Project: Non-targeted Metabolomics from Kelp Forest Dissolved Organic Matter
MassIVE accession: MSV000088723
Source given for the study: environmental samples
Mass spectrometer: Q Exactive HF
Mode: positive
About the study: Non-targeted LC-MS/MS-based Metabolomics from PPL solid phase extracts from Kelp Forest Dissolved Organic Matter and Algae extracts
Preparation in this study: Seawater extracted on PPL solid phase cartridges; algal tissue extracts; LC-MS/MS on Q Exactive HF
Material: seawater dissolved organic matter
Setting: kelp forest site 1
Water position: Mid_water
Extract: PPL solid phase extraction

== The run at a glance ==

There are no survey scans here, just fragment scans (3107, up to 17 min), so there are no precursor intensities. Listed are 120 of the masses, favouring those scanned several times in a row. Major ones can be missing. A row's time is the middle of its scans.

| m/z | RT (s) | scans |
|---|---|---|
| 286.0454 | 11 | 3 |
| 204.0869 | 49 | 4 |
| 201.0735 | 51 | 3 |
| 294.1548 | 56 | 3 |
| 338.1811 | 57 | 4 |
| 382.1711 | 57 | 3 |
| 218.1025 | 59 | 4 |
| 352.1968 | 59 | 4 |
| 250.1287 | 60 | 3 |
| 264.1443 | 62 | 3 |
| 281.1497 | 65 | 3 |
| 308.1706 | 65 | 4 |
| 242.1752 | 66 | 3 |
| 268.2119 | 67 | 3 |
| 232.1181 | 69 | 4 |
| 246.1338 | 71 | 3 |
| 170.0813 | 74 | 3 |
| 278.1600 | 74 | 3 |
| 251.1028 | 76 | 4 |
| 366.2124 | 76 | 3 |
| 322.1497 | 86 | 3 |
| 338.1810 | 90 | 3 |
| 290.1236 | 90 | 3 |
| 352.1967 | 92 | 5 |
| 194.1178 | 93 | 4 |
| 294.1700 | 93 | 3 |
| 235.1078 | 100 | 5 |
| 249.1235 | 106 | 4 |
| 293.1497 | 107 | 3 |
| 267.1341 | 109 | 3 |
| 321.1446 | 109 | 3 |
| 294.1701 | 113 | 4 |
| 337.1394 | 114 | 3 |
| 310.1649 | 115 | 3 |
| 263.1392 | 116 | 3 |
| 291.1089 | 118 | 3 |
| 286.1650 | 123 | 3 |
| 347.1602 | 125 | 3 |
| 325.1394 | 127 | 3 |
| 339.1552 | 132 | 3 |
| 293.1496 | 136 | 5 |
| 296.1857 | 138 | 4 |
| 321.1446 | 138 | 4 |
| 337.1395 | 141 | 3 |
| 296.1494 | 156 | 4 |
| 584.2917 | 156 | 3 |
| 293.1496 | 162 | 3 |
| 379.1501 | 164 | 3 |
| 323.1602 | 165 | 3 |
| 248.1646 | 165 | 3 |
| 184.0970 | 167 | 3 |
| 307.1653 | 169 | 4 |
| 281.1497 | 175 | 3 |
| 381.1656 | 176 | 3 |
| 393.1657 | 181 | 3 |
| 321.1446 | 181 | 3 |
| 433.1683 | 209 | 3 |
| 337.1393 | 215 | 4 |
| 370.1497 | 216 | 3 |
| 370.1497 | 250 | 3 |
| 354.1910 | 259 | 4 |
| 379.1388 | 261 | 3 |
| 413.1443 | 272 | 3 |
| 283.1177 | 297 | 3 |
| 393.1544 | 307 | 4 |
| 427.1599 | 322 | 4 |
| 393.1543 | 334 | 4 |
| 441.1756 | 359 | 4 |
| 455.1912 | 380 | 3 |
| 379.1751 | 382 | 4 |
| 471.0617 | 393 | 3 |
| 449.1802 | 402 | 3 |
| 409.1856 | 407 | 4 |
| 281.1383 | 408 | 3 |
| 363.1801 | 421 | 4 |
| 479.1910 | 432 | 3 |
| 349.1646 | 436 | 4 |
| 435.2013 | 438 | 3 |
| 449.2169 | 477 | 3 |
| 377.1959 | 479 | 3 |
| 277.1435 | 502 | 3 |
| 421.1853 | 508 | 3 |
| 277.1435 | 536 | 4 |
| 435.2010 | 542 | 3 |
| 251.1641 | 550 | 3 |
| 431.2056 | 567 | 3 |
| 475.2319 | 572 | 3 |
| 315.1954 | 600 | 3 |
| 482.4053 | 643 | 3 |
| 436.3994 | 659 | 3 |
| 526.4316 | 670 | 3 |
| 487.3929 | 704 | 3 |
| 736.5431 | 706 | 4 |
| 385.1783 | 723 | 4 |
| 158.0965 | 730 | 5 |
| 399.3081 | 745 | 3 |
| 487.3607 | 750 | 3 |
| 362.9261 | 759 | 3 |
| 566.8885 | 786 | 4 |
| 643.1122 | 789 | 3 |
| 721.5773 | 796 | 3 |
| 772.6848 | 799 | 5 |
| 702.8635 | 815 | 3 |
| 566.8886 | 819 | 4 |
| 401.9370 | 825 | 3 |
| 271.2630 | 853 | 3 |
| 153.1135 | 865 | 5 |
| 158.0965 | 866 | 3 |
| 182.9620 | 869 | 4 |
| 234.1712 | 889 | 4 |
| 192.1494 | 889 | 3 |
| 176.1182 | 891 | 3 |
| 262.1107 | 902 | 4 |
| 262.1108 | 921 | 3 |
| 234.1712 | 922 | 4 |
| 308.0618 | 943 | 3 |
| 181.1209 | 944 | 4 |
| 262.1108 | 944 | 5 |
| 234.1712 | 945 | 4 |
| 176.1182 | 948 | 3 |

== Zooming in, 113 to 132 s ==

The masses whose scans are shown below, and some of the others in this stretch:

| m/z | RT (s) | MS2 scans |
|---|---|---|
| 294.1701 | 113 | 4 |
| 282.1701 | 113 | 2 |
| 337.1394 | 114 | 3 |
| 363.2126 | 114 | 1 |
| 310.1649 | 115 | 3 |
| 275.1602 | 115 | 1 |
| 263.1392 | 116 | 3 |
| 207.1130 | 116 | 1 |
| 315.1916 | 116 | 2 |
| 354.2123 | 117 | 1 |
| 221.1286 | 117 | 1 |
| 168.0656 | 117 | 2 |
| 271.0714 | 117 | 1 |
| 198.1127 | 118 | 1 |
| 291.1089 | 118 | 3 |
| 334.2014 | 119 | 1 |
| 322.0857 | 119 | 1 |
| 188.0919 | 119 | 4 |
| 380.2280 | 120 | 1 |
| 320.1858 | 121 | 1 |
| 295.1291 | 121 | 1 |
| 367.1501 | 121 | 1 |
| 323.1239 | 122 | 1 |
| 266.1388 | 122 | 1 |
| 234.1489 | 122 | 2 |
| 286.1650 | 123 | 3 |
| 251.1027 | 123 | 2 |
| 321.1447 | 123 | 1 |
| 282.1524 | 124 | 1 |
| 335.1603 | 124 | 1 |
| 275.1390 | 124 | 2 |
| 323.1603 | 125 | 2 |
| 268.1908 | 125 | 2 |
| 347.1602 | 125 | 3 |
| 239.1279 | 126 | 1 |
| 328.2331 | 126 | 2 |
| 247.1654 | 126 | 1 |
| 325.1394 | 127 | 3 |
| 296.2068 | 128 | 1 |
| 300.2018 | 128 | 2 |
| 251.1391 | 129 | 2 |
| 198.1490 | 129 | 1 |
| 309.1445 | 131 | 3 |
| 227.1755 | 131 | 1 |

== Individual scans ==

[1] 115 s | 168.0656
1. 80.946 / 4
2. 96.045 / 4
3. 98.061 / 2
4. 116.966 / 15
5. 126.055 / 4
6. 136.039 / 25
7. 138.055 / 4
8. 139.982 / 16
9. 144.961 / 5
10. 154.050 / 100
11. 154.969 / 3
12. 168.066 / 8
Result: Likely formula C8H9NO3 ([M+H]+, ion C8H10NO3+).
Annotated peaks:
126.055 = C6H8NO2+ (C2H2O lost)
136.039 = C7H6NO2+ (CH4O lost)
138.055 = C7H8NO2+ (CH2O lost)
154.050 = C7H8NO3+ (CH2 lost)
168.066 = C8H10NO3+ (precursor)

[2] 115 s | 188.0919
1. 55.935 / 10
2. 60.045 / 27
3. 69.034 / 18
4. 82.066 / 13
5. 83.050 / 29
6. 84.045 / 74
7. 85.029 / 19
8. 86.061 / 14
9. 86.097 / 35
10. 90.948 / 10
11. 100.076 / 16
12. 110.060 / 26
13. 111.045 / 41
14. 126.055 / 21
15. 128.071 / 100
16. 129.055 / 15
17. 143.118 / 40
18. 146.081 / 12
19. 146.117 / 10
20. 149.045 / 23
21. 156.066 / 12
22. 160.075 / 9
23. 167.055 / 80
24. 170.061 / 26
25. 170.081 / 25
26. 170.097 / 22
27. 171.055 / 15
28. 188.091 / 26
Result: The ion is C8H14NO4+. Class: Organooxygen compounds.
Annotated peaks:
60.045 = C2H6NO+
69.034 = C4H5O+
82.066 = C5H8N+
83.050 = C5H7O+
84.045 = C4H6NO+
85.029 = C4H5O2+
86.061 = C4H8NO+
86.097 = C5H12N+
100.076 = C5H10NO+ (C3H4O3 lost)
110.060 = C6H8NO+ (C2H6O3 lost)
111.045 = C6H7O2+ (C2H7NO2 lost)
126.055 = C6H8NO2+ (C2H6O2 lost)
128.071 = C6H10NO2+ (C2H4O2 lost)
129.055 = C6H9O3+ (C2H5NO lost)
146.081 = C6H12NO3+ (C2H2O lost)
156.066 = C7H10NO3+ (CH4O lost)
170.081 = C8H12NO3+ (H2O lost)
188.091 = C8H14NO4+ (precursor)

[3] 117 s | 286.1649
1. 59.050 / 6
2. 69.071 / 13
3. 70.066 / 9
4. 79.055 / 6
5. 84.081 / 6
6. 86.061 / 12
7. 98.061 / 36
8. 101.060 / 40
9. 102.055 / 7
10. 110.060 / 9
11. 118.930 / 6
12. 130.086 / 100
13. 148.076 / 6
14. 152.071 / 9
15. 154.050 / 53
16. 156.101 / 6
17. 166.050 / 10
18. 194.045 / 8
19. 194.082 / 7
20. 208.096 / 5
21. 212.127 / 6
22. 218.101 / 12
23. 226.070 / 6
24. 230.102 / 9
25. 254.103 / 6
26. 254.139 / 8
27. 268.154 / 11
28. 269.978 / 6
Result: The ion is C14H24NO5+.
Annotated peaks:
59.050 = C3H7O+
69.071 = C5H9+
70.066 = C4H8N+
79.055 = C6H7+
84.081 = C5H10N+
86.061 = C4H8NO+
98.061 = C5H8NO+
101.060 = C5H9O2+
102.055 = C4H8NO2+
110.060 = C6H8NO+
130.086 = C6H12NO2+
148.076 = C9H10NO+
152.071 = C8H10NO2+
154.050 = C7H8NO3+
230.102 = C10H16NO5+ (C4H8 lost)
254.139 = C13H20NO4+ (CH4O lost)
268.154 = C14H22NO4+ (H2O lost)

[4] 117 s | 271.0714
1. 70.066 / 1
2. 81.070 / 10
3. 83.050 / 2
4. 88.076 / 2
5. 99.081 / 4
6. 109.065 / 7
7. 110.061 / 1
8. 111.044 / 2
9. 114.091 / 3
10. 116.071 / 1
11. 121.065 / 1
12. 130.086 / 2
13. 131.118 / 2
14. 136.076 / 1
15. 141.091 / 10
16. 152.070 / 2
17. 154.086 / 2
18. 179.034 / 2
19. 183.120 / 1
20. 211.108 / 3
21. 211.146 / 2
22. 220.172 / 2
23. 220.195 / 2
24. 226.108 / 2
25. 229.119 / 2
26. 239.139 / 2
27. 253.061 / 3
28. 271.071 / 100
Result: Precursor loses H2O to 253.061. Fragments with one fitting formula: 141.091 C8H13O2+, 121.065 C8H9O+, 116.071 C5H10NO2+, 111.044 C6H7O2+, 110.061 C6H8NO+, 109.065 C7H9O+, 88.076 C4H10NO+, 83.050 C5H7O+, 81.070 C6H9+.

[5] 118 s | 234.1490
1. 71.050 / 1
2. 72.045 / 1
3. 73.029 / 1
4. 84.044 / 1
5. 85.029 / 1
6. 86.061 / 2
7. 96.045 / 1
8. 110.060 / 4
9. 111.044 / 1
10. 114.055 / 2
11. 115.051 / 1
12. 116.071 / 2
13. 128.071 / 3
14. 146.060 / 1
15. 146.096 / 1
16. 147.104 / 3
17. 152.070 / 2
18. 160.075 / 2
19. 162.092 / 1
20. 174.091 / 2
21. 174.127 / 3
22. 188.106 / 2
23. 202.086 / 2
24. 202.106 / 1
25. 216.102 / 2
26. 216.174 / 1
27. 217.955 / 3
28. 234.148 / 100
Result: The ion is C14H20NO2+.
Annotated peaks:
71.050 = C4H7O+
72.045 = C3H6NO+
73.029 = C3H5O2+
84.044 = C4H6NO+
85.029 = C4H5O2+
86.061 = C4H8NO+
96.045 = C5H6NO+
110.060 = C6H8NO+
111.044 = C6H7O2+
114.055 = C5H8NO2+
116.071 = C5H10NO2+
128.071 = C6H10NO2+
146.060 = C9H8NO+ (C5H12O lost)
146.096 = C10H12N+ (C4H8O2 lost)
147.104 = C10H13N+•
152.070 = C8H10NO2+ (C6H10 lost)
162.092 = C10H12NO+ (C4H8O lost)
174.091 = C11H12NO+ (C3H8O lost)
174.127 = C12H16N+ (C2H4O2 lost)
188.106 = C12H14NO+ (C2H6O lost)
234.148 = C14H20NO2+ (precursor)

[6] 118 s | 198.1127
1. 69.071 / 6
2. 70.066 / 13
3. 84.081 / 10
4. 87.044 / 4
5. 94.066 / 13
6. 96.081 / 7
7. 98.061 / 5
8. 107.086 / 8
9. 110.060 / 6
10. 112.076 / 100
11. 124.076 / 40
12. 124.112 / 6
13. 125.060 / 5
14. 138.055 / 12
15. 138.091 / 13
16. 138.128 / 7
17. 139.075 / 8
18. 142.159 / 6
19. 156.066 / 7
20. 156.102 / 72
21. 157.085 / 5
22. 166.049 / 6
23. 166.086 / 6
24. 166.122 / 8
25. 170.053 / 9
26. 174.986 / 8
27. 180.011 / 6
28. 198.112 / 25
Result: Likely formula C10H15NO3 ([M+H]+, ion C10H16NO3+).
Annotated peaks:
69.071 = C5H9+
70.066 = C4H8N+
84.081 = C5H10N+
87.044 = C4H7O2+
94.066 = C6H8N+
96.081 = C6H10N+
98.061 = C5H8NO+
107.086 = C8H11+ (C2H5NO3 lost)
110.060 = C6H8NO+ (C4H8O2 lost)
112.076 = C6H10NO+ (C4H6O2 lost)
124.076 = C7H10NO+ (C3H6O2 lost)
124.112 = C8H14N+ (C2H2O3 lost)
125.060 = C7H9O2+ (C3H7NO lost)
138.055 = C7H8NO2+ (C3H8O lost)
138.091 = C8H12NO+ (C2H4O2 lost)
139.075 = C8H11O2+ (C2H5NO lost)
156.066 = C7H10NO3+ (C3H6 lost)
156.102 = C8H14NO2+ (C2H2O lost)
157.085 = C8H13O3+ (C2H3N lost)
166.086 = C9H12NO2+ (CH4O lost)
198.112 = C10H16NO3+ (precursor)

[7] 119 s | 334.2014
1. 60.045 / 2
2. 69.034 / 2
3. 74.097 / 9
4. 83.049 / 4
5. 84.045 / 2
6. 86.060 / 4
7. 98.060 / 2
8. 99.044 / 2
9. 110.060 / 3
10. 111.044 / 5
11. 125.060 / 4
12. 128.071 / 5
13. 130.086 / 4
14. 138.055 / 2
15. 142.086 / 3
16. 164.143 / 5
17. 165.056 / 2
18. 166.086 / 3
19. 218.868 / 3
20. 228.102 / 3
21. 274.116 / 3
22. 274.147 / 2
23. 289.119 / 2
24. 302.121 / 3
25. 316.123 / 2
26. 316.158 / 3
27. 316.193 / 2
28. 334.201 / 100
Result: Likely formula C19H27NO4 ([M+H]+, ion C19H28NO4+).
Annotated peaks:
60.045 = C2H6NO+
69.034 = C4H5O+
74.097 = C4H12N+
83.049 = C5H7O+
84.045 = C4H6NO+
86.060 = C4H8NO+
98.060 = C5H8NO+
99.044 = C5H7O2+
110.060 = C6H8NO+
111.044 = C6H7O2+
125.060 = C7H9O2+
128.071 = C6H10NO2+
130.086 = C6H12NO2+
138.055 = C7H8NO2+
142.086 = C7H12NO2+
164.143 = C11H18N+
165.056 = C9H9O3+
166.086 = C9H12NO2+
334.201 = C19H28NO4+ (precursor)

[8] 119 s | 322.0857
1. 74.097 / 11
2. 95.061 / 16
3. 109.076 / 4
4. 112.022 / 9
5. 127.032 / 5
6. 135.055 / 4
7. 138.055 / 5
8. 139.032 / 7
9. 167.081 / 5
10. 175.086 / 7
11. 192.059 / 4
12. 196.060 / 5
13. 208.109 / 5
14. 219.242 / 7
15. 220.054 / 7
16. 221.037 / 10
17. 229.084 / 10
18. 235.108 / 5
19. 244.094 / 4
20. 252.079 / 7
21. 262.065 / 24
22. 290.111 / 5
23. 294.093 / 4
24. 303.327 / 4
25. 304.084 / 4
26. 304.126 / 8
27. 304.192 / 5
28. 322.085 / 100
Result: Precursor loses C2H4O2 to 262.065. Fragments with one fitting formula: 138.055 C7H8NO2+, 109.076 C6H9N2+, 95.061 C5H7N2+, 74.097 C4H12N+. Ranked ion formulas (unconfirmed): C14H16N3O4S+, score 0.44.

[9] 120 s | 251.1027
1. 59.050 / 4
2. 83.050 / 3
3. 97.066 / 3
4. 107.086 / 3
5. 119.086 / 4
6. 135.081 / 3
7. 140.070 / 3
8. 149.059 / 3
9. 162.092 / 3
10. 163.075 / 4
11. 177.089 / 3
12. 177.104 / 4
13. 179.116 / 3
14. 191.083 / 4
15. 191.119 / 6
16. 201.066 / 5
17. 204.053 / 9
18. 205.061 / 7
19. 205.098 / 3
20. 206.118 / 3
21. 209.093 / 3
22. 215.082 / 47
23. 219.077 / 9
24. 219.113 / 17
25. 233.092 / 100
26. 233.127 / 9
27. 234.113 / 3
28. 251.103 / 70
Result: The ion is C12H15N2O4+.
Annotated peaks:
201.066 = C11H9N2O2+
205.061 = C10H9N2O3+ (C2H6O lost)
215.082 = C12H11N2O2+ (2 H2O lost)
219.077 = C11H11N2O3+ (CH4O lost)
233.092 = C12H13N2O3+ (H2O lost)
251.103 = C12H15N2O4+ (precursor)

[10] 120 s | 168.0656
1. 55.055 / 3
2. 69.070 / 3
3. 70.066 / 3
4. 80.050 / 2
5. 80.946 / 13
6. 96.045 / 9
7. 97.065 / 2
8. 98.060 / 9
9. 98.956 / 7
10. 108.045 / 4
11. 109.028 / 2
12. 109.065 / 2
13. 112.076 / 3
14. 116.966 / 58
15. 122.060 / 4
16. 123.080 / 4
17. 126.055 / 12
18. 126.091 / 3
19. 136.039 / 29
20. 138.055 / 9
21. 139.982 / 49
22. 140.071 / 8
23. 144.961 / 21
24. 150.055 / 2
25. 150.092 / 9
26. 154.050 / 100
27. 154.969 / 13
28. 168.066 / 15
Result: Likely formula C8H9NO3 ([M+H]+, ion C8H10NO3+).

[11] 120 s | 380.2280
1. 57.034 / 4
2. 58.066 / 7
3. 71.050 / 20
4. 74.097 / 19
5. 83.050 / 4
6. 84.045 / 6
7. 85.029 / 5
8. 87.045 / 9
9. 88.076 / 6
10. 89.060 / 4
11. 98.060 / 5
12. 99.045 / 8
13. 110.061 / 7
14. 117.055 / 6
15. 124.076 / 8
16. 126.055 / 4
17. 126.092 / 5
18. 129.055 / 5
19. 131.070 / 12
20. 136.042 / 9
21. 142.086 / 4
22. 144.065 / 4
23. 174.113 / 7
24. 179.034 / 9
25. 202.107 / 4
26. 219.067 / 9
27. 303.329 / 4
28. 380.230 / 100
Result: Tentative composition C17H34NO8+.
Annotated peaks:
57.034 = C3H5O+
58.066 = C3H8N+
71.050 = C4H7O+
74.097 = C4H12N+
83.050 = C5H7O+
84.045 = C4H6NO+
85.029 = C4H5O2+
87.045 = C4H7O2+
88.076 = C4H10NO+
89.060 = C4H9O2+
98.060 = C5H8NO+
99.045 = C5H7O2+
110.061 = C6H8NO+
117.055 = C5H9O3+
124.076 = C7H10NO+
126.055 = C6H8NO2+
126.092 = C7H12NO+
129.055 = C6H9O3+
131.070 = C6H11O3+
142.086 = C7H12NO2+
144.065 = C6H10NO3+
174.113 = C8H16NO3+
179.034 = C9H7O4+
202.107 = C9H16NO4+
380.230 = C17H34NO8+ (precursor)

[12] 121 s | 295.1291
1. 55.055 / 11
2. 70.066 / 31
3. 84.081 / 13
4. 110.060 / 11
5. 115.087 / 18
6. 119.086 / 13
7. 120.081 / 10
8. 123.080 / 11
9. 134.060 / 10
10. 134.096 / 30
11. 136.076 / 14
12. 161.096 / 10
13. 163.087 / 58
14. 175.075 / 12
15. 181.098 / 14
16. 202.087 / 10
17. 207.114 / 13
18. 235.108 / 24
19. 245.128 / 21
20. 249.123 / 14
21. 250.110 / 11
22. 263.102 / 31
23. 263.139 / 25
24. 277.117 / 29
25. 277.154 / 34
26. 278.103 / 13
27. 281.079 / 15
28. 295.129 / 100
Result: Likely formula C14H18N2O5 ([M+H]+, ion C14H19N2O5+).
Ranked candidates for C14H18N2O5 [M+H]+:
NC(=O)CCC(NC(Cc1ccccc1)C(=O)O)C(=O)O, p=0.50
Aspartame, COC(=O)C(Cc1ccccc1)NC(=O)C(N)CC(=O)O, p=0.13
lidofenin, Cc1cccc(C)c1NC(=O)CN(CC(=O)O)CC(=O)O, p=0.09
NC(Cc1ccc(O)c(O)c1)C(=O)N1CCCC1C(=O)O, p=0.04
Glutamylphenylalanine, NC(CCC(=O)NC(Cc1ccccc1)C(=O)O)C(=O)O, p=0.03
something else, p=0.21
Annotated peaks:
55.055 = C4H7+
70.066 = C4H8N+
84.081 = C5H10N+
110.060 = C6H8NO+
115.087 = C5H11N2O+
119.086 = C9H11+
120.081 = C8H10N+
123.080 = C8H11O+
134.060 = C8H8NO+
134.096 = C9H12N+
136.076 = C8H10NO+
161.096 = C11H13O+
163.087 = C9H11N2O+
175.075 = C11H11O2+
181.098 = C9H13N2O2+
202.087 = C12H12NO2+ (C2H7NO3 lost)
207.114 = C11H15N2O2+ (C3H4O3 lost)
235.108 = C12H15N2O3+ (C2H4O2 lost)
249.123 = C13H17N2O3+ (CH2O2 lost)
263.102 = C13H15N2O4+ (CH4O lost)
278.103 = C14H16NO5+ (NH3 lost)
295.129 = C14H19N2O5+ (precursor)

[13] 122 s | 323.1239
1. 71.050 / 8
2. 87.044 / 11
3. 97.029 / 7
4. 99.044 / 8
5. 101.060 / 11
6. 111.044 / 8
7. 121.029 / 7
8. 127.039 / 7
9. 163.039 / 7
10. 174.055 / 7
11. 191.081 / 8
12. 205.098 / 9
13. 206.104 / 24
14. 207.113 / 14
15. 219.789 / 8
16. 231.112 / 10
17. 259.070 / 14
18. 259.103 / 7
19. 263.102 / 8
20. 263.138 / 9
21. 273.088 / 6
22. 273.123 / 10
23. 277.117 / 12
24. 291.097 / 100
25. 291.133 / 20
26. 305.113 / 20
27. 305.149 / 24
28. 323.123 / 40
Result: Likely formula C15H18N2O6 ([M+H]+, ion C15H19N2O6+).
Annotated peaks:
71.050 = C4H7O+
87.044 = C4H7O2+
97.029 = C5H5O2+
99.044 = C5H7O2+
101.060 = C5H9O2+
111.044 = C6H7O2+
121.029 = C7H5O2+
127.039 = C6H7O3+
163.039 = C9H7O3+
174.055 = C10H8NO2+
191.081 = C10H11N2O2+
205.098 = C11H13N2O2+
207.113 = C11H15N2O2+
263.102 = C13H15N2O4+ (C2H4O2 lost)
273.088 = C14H13N2O4+
291.097 = C14H15N2O5+ (CH4O lost)
323.123 = C15H19N2O6+ (precursor)

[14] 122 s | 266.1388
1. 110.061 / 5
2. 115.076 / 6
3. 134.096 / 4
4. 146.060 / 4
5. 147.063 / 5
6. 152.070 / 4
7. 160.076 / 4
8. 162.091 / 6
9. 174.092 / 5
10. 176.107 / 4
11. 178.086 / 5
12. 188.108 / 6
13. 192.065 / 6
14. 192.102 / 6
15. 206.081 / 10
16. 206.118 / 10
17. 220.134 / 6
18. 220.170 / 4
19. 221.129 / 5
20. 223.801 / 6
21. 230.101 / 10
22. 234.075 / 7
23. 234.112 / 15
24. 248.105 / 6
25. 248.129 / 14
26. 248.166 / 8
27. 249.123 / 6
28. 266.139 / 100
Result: The ion is C14H20NO4+.
Annotated peaks:
110.061 = C6H8NO+
115.076 = C6H11O2+
134.096 = C9H12N+
146.060 = C9H8NO+
152.070 = C8H10NO2+
160.076 = C10H10NO+
162.091 = C10H12NO+
174.092 = C11H12NO+ (C3H8O3 lost)
176.107 = C11H14NO+ (C3H6O3 lost)
178.086 = C10H12NO2+ (C4H8O2 lost)
188.108 = C12H14NO+ (C2H6O3 lost)
192.102 = C11H14NO2+ (C3H6O2 lost)
206.081 = C11H12NO3+ (C3H8O lost)
206.118 = C12H16NO2+ (C2H4O2 lost)
220.134 = C13H18NO2+ (CH2O2 lost)
248.105 = C14H16O4+•
248.129 = C14H18NO3+ (H2O lost)
266.139 = C14H20NO4+ (precursor)

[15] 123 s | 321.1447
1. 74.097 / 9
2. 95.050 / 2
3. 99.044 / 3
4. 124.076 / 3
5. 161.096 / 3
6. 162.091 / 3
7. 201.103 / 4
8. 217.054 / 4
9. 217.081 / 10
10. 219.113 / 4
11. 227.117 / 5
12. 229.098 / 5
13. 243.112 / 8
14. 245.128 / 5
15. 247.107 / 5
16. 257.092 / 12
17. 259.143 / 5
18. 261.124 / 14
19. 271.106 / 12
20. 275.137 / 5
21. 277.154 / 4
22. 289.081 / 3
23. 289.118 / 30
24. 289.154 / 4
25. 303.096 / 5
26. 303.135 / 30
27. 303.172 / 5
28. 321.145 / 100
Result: The ion is C16H21N2O5+.
Ranked candidates for C16H22N2O6 [M+H-H2O]+:
Pyriferine b, C=C1CCC(OC)C(=O)C1=C(O)C1(C)NC(=O)CCC(N)C(=O)O1, p=0.18
something else, p=0.82
Annotated peaks:
74.097 = C4H12N+
95.050 = C6H7O+
99.044 = C5H7O2+
124.076 = C7H10NO+
161.096 = C11H13O+
162.091 = C10H12NO+
201.103 = C12H13N2O+
217.081 = C8H13N2O5+
219.113 = C12H15N2O2+
227.117 = C14H15N2O+ (C2H6O4 lost)
229.098 = C13H13N2O2+ (C3H8O3 lost)
245.128 = C14H17N2O2+ (C2H4O3 lost)
257.092 = C14H13N2O3+
261.124 = C14H17N2O3+ (C2H4O2 lost)
277.154 = C15H21N2O3+ (CO2 lost)
289.118 = C15H17N2O4+ (CH4O lost)
303.135 = C16H19N2O4+ (H2O lost)
321.145 = C16H21N2O5+ (precursor)

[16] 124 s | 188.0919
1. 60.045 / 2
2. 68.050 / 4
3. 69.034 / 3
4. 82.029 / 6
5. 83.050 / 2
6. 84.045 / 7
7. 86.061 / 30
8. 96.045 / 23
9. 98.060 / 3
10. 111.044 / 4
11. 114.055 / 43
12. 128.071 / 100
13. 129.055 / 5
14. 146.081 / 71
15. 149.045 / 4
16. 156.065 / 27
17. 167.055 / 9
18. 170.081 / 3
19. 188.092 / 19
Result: The ion is C8H14NO4+. Class: Organooxygen compounds.
Annotated peaks:
68.050 = C4H6N+
82.029 = C4H4NO+
84.045 = C4H6NO+
86.061 = C4H8NO+
96.045 = C5H6NO+ (C3H8O3 lost)
111.044 = C6H7O2+ (C2H7NO2 lost)
114.055 = C5H8NO2+ (C3H6O2 lost)
128.071 = C6H10NO2+ (C2H4O2 lost)
129.055 = C6H9O3+ (C2H5NO lost)
146.081 = C6H12NO3+ (C2H2O lost)
156.065 = C7H10NO3+ (CH4O lost)
188.092 = C8H14NO4+ (precursor)

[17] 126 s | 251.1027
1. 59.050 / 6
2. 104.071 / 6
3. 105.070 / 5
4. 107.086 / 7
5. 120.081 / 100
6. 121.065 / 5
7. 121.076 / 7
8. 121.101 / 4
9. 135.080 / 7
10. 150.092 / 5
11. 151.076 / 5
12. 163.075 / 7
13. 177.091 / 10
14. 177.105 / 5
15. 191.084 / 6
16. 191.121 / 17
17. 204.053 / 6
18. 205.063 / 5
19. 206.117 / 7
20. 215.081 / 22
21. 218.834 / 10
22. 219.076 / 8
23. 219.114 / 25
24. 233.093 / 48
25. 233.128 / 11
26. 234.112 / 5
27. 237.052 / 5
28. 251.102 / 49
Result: Tentative composition C12H15N2O4+.
Annotated peaks:
59.050 = C3H7O+
104.071 = C4H10NO2+
105.070 = C8H9+
107.086 = C8H11+
120.081 = C8H10N+
121.065 = C8H9O+
121.076 = C7H9N2+
121.101 = C9H13+
135.080 = C9H11O+
150.092 = C9H12NO+
151.076 = C9H11O2+
163.075 = C10H11O2+ (C2H4N2O2 lost)
177.091 = C11H13O2+ (CH2N2O2 lost)
215.081 = C12H11N2O2+ (2 H2O lost)
233.093 = C12H13N2O3+ (H2O lost)
251.102 = C12H15N2O4+ (precursor)

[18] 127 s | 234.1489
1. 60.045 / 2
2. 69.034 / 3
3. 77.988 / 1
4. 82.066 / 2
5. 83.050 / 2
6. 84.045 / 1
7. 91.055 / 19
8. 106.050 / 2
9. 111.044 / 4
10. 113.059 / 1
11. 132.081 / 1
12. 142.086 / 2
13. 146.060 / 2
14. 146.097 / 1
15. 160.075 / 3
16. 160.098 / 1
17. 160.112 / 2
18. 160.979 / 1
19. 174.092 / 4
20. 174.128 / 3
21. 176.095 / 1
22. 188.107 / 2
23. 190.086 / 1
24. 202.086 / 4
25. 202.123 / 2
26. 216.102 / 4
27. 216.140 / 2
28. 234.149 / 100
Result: The ion is C14H20NO2+.
Annotated peaks:
60.045 = C2H6NO+
69.034 = C4H5O+
82.066 = C5H8N+
83.050 = C5H7O+
84.045 = C4H6NO+
91.055 = C7H7+
111.044 = C6H7O2+
113.059 = C6H9O2+
132.081 = C9H10N+
142.086 = C7H12NO2+ (C7H8 lost)
146.060 = C9H8NO+ (C5H12O lost)
146.097 = C10H12N+ (C4H8O2 lost)
160.075 = C10H10NO+ (C4H10O lost)
160.112 = C11H14N+ (C3H6O2 lost)
174.092 = C11H12NO+ (C3H8O lost)
174.128 = C12H16N+ (C2H4O2 lost)
188.107 = C12H14NO+ (C2H6O lost)
202.123 = C13H16NO+ (CH4O lost)
216.140 = C14H18NO+ (H2O lost)
234.149 = C14H20NO2+ (precursor)

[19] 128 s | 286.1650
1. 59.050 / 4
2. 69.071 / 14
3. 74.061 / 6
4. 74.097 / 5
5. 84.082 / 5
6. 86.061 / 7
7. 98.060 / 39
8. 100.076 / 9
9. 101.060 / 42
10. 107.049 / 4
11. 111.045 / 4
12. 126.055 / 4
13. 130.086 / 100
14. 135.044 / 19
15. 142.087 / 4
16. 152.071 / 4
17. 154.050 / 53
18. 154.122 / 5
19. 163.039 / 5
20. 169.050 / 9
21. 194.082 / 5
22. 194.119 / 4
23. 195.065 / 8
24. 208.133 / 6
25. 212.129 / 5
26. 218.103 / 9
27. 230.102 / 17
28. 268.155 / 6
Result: The ion is C14H24NO5+.
Annotated peaks:
59.050 = C3H7O+
69.071 = C5H9+
74.061 = C3H8NO+
74.097 = C4H12N+
84.082 = C5H10N+
86.061 = C4H8NO+
98.060 = C5H8NO+
100.076 = C5H10NO+
101.060 = C5H9O2+
107.049 = C7H7O+
111.045 = C6H7O2+
126.055 = C6H8NO2+
130.086 = C6H12NO2+
135.044 = C8H7O2+
152.071 = C8H10NO2+
154.050 = C7H8NO3+
154.122 = C9H16NO+
169.050 = C8H9O4+
208.133 = C12H18NO2+ (C2H6O3 lost)
212.129 = C11H18NO3+ (C3H6O2 lost)
218.103 = C9H16NO5+ (C5H8 lost)
230.102 = C10H16NO5+ (C4H8 lost)
268.155 = C14H22NO4+ (H2O lost)

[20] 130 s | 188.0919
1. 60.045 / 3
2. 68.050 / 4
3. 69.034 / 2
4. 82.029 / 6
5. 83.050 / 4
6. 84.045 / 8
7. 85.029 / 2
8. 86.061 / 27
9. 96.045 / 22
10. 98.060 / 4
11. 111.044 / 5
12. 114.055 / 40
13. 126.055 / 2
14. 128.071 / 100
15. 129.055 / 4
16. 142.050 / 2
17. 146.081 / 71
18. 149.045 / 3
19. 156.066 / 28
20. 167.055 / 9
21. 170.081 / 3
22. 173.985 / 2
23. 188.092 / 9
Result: The ion is C8H14NO4+. Class: Organooxygen compounds.
Annotated peaks:
82.029 = C4H4NO+
83.050 = C5H7O+
84.045 = C4H6NO+
86.061 = C4H8NO+
96.045 = C5H6NO+ (C3H8O3 lost)
111.044 = C6H7O2+ (C2H7NO2 lost)
114.055 = C5H8NO2+ (C3H6O2 lost)
128.071 = C6H10NO2+ (C2H4O2 lost)
146.081 = C6H12NO3+ (C2H2O lost)
156.066 = C7H10NO3+ (CH4O lost)
188.092 = C8H14NO4+ (precursor)

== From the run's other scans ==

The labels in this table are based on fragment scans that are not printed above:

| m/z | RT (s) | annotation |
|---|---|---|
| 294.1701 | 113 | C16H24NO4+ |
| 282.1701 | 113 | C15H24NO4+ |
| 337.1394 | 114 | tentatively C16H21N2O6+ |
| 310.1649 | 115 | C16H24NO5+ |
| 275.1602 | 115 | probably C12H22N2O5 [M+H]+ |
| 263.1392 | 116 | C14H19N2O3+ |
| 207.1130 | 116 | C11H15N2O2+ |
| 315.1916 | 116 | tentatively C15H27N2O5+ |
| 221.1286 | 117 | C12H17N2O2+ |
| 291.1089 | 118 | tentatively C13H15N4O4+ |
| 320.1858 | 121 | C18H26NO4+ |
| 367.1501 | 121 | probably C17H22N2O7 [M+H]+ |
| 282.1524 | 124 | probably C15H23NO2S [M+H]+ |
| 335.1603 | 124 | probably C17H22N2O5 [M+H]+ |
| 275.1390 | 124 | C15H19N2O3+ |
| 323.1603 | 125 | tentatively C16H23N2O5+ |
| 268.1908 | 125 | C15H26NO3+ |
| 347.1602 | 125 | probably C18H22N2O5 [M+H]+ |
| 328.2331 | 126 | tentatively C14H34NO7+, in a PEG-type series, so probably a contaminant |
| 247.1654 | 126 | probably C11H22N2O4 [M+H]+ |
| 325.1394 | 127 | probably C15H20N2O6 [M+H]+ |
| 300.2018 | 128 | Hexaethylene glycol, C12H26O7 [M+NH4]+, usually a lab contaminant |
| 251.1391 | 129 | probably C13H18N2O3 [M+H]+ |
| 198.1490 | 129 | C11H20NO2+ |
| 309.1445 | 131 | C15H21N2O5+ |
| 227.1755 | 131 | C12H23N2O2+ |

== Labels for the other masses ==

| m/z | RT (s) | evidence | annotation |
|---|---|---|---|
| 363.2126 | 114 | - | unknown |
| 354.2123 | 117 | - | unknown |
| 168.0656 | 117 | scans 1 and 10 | probably C8H9NO3 [M+H]+ |
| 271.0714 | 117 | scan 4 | unknown |
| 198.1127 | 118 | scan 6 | probably C10H15NO3 [M+H]+ |
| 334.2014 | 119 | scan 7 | probably C19H27NO4 [M+H]+ |
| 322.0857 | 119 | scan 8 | unknown |
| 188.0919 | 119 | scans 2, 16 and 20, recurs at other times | C8H14NO4+ (perhaps background, or a peak's tail) |
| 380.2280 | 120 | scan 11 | tentatively C17H34NO8+ |
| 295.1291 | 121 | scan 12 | probably C14H18N2O5 [M+H]+ |
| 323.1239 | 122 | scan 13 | probably C15H18N2O6 [M+H]+ |
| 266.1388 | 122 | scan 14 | C14H20NO4+ |
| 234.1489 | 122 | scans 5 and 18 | C14H20NO2+ |
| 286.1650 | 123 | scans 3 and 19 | C14H24NO5+ |
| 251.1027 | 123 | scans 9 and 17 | C12H15N2O4+ |
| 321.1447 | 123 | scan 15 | C16H21N2O5+ |
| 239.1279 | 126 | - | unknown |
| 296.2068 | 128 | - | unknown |